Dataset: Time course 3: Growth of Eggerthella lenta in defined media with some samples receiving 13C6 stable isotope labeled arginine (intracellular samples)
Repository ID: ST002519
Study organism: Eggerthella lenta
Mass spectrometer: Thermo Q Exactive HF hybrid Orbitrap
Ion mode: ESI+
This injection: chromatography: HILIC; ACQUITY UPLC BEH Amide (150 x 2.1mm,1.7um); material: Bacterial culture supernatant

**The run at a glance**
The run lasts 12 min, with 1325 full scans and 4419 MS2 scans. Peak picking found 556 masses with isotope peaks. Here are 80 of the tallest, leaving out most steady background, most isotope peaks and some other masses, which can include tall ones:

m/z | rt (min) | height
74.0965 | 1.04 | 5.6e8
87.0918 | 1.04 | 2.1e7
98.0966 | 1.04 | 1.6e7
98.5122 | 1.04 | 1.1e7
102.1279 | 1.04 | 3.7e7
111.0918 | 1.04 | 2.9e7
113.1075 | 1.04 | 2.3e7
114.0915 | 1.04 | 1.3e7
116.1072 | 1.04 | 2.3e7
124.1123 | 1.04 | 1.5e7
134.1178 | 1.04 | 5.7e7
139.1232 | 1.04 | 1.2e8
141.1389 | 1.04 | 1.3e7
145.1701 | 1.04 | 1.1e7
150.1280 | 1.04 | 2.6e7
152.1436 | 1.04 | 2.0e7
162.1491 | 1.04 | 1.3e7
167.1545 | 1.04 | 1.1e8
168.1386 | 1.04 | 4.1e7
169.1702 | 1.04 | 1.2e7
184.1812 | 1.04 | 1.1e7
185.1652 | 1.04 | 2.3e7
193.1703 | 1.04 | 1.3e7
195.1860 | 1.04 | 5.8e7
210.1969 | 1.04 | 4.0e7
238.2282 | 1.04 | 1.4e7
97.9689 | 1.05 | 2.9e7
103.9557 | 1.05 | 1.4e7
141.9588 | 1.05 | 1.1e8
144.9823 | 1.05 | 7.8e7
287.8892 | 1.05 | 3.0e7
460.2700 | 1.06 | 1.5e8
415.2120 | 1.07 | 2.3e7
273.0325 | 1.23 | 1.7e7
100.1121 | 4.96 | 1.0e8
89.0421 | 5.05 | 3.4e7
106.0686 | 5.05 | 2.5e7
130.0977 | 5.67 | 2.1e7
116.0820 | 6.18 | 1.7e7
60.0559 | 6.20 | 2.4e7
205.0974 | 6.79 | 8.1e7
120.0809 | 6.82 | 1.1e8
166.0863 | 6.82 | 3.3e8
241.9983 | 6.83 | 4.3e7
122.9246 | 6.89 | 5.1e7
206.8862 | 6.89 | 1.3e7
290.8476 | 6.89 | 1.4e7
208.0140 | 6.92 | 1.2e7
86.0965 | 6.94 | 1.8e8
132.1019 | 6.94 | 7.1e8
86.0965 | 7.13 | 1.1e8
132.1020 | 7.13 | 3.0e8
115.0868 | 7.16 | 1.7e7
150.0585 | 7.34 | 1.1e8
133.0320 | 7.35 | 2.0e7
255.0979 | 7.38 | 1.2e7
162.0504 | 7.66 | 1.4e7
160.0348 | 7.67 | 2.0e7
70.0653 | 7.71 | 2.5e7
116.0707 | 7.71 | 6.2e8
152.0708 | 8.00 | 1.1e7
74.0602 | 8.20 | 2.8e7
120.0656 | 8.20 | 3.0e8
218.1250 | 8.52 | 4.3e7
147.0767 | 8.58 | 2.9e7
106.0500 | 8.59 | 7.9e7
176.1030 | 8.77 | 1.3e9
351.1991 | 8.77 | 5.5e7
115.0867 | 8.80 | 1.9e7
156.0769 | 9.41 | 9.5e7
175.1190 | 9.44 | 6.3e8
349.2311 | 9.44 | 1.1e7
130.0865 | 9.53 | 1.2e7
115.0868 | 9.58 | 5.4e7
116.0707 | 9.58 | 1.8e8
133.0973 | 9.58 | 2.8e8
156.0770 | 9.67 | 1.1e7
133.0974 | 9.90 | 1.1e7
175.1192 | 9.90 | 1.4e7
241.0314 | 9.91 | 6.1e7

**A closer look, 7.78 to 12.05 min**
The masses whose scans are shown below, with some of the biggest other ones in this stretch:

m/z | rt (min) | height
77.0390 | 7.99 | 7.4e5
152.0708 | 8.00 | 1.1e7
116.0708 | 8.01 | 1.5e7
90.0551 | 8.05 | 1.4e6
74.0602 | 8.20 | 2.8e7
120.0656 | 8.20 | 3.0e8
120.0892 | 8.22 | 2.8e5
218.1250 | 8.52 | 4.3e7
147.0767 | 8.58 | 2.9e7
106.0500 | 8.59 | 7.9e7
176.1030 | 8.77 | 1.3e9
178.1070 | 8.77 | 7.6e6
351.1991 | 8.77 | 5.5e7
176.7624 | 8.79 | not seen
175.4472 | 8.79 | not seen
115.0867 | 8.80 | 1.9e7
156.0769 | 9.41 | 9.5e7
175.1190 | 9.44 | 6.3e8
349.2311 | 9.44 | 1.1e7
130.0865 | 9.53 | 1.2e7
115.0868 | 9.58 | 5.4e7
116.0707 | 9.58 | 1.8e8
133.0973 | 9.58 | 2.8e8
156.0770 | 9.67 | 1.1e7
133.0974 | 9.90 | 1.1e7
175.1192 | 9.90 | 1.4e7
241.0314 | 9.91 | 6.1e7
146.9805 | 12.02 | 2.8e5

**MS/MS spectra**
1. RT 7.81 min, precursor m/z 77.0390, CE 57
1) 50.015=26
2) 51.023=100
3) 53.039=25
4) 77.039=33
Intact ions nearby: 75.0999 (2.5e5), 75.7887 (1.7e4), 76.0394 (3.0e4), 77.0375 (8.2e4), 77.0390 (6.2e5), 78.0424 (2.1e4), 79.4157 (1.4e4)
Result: The ion is C6H5+. Possibly formed in the source.
Peak assignments: 77.039 C6H5+ (precursor); 51.023 C4H3+ loss of C2H2; 50.015 C4H2+•

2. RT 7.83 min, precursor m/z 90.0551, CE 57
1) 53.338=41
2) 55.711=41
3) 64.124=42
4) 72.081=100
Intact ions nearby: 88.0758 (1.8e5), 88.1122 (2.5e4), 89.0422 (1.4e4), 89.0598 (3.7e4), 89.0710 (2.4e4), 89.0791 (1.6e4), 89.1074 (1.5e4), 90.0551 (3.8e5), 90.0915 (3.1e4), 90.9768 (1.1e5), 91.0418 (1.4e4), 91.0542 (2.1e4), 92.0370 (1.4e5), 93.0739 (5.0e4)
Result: The ion is C3H8NO2+. A better scan would help confirm this. Some main peaks are unassigned, so the spectrum may be mixed.

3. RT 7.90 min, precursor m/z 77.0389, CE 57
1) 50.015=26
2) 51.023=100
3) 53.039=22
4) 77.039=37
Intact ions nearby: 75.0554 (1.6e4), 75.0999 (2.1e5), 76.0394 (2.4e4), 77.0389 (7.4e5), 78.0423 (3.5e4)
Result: The ion is C6H5+. Possibly formed in the source.
Peak assignments: 77.039 C6H5+ (precursor); 51.023 C4H3+ loss of C2H2; 50.015 C4H2+•

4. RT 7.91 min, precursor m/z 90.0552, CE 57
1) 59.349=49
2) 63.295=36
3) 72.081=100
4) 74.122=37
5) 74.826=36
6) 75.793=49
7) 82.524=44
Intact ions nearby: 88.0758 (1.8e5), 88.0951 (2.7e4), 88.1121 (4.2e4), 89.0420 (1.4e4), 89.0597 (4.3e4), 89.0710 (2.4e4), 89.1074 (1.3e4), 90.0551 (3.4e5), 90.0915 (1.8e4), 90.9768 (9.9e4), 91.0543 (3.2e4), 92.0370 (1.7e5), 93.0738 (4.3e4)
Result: The ion is C3H8NO2+. A better scan would help confirm this. Some main peaks are unassigned, so the spectrum may be mixed.

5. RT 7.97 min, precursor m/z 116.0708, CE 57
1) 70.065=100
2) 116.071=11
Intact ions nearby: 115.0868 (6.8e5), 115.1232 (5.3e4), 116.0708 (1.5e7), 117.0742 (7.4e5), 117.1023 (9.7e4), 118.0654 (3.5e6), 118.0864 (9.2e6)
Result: C5H10NO2+; most likely C5H9NO2 as [M+H]+. No structure assigned. Likely class: Carboxylic acids and derivatives. A better scan would help confirm this.
Peak assignments: 116.071 C5H10NO2+ (precursor); 70.065 C4H8N+ loss of CH2O2
Possible structures for C5H9NO2 [M+H]+ (probability): Proline, O=C(O)C1CCCN1, p=29%; none of these, p=71%

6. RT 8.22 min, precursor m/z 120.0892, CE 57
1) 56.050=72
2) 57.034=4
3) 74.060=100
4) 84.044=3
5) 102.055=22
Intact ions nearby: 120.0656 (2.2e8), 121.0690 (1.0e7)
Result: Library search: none. No confident formula. Small ions: 74.060 C3H8NO+. The spectrum may be mixed.

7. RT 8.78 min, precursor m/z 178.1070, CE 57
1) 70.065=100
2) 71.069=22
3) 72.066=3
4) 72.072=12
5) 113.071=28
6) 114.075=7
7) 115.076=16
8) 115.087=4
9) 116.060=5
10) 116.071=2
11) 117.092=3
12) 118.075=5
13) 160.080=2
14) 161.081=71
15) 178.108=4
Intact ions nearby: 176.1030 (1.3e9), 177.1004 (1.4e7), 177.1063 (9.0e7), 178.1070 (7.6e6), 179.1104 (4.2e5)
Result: C7H16NO4+; most likely C7H15NO4 as [M+H]+. No structure assigned.
Peak assignments: 178.108 C7H16NO4+ (precursor); 161.081 C7H13O4+ loss of NH3; 115.076 C6H11O2+ loss of CH5NO2; 70.065 C4H8N+ loss of C3H8O4

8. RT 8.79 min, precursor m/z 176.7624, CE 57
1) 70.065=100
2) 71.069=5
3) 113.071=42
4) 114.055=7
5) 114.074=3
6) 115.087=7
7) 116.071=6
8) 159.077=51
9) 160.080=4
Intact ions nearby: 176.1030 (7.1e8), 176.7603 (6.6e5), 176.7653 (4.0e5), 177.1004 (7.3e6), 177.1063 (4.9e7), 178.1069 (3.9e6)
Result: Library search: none. No confident formula. The spectrum may be mixed.

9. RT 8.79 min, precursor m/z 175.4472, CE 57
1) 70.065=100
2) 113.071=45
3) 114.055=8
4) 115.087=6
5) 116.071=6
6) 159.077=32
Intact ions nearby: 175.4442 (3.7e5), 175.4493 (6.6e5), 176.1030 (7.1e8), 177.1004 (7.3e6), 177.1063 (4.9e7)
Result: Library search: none. No confident formula. The spectrum may be mixed.

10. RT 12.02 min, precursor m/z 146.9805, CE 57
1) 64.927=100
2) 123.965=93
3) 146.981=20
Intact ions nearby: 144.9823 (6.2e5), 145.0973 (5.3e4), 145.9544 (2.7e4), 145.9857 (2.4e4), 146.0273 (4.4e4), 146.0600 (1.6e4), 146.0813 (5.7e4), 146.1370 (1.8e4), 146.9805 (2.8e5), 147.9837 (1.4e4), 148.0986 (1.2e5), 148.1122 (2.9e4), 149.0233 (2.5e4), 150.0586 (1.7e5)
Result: Likely inorganic or metal-containing ion.

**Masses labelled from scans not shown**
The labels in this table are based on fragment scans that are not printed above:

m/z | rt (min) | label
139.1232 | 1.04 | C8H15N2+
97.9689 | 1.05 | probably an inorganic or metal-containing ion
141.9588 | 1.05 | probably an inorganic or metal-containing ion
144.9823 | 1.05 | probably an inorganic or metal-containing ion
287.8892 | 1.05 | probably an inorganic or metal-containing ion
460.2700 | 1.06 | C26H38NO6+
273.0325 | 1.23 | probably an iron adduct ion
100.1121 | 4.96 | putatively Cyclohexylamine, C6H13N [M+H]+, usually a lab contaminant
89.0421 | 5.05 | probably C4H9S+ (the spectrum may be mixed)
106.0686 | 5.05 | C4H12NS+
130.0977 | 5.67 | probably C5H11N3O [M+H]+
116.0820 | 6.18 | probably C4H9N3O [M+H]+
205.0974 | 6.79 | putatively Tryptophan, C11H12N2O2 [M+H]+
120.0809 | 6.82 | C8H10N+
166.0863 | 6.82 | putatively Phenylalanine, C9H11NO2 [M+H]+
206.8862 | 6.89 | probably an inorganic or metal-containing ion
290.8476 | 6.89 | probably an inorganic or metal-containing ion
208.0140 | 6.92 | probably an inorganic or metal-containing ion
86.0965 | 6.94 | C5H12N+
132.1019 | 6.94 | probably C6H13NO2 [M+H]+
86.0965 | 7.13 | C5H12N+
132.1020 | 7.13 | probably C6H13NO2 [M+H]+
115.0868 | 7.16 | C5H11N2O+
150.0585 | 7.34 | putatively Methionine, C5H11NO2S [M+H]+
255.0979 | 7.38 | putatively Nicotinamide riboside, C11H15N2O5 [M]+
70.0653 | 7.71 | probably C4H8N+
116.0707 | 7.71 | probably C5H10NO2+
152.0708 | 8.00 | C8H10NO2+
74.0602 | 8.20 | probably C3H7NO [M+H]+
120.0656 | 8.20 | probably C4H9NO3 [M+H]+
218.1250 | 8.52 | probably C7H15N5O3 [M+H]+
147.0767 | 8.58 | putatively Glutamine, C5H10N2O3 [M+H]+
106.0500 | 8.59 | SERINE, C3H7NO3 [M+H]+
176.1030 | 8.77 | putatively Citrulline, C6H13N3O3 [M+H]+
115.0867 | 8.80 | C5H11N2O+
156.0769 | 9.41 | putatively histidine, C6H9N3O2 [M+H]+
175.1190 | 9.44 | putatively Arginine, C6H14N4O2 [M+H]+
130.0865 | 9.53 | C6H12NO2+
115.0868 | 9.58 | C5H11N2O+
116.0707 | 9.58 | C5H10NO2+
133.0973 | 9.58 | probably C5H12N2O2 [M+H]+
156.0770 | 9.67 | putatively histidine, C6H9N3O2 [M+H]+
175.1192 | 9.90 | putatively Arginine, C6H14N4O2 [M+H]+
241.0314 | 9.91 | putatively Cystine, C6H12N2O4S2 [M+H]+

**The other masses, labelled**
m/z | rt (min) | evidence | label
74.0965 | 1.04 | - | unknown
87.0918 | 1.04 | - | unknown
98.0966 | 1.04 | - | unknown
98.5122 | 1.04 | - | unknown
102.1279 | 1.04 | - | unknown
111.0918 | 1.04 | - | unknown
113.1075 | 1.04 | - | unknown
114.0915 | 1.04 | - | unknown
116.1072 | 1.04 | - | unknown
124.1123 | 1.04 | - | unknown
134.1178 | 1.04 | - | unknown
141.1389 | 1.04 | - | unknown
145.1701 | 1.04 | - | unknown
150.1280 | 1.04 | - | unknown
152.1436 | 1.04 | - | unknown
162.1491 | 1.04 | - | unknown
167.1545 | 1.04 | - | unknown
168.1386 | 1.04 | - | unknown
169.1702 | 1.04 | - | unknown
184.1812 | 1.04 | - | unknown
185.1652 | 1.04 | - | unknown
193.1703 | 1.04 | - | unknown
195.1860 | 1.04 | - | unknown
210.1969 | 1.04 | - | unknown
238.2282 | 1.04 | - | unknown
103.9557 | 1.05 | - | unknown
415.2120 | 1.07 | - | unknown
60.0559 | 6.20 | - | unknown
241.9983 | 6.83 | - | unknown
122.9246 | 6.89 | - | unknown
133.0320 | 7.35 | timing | probably [M+H-NH3]+ of the molecule that gives 150.0585 (putatively Methionine)
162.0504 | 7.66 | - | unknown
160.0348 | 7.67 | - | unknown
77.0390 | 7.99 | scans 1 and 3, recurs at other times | C6H5+ (perhaps background, or a peak's tail)
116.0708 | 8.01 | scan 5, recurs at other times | probably C5H9NO2 [M+H]+ (perhaps background, or a peak's tail)
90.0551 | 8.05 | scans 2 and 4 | probably C3H8NO2+ (the spectrum may be mixed)
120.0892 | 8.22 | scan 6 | unknown
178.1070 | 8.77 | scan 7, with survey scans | probably an isotope peak of 176.1030, and not the ion that its scan alone suggests
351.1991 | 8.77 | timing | probably [2M+H]+ of the molecule that gives 176.1030 (putatively Citrulline)
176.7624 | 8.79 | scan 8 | unknown
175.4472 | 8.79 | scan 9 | unknown
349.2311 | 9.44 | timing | probably [2M+H]+ of the molecule that gives 175.1190 (putatively Arginine)
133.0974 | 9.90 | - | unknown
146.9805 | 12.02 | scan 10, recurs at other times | probably an inorganic or metal-containing ion (perhaps background, or a peak's tail)

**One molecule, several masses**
- At 7.34 min, 2 masses probably come from one molecule, putatively Methionine (C5H11NO2S): 150.0585 [M+H]+ and 133.0320 [M+H-NH3]+.
- At 8.77 min, 2 masses probably come from one molecule, putatively Citrulline (C6H13N3O3): 176.1030 [M+H]+ and 351.1991 [2M+H]+.
- At 9.44 min, 2 masses probably come from one molecule, putatively Arginine (C6H14N4O2): 175.1190 [M+H]+ and 349.2311 [2M+H]+.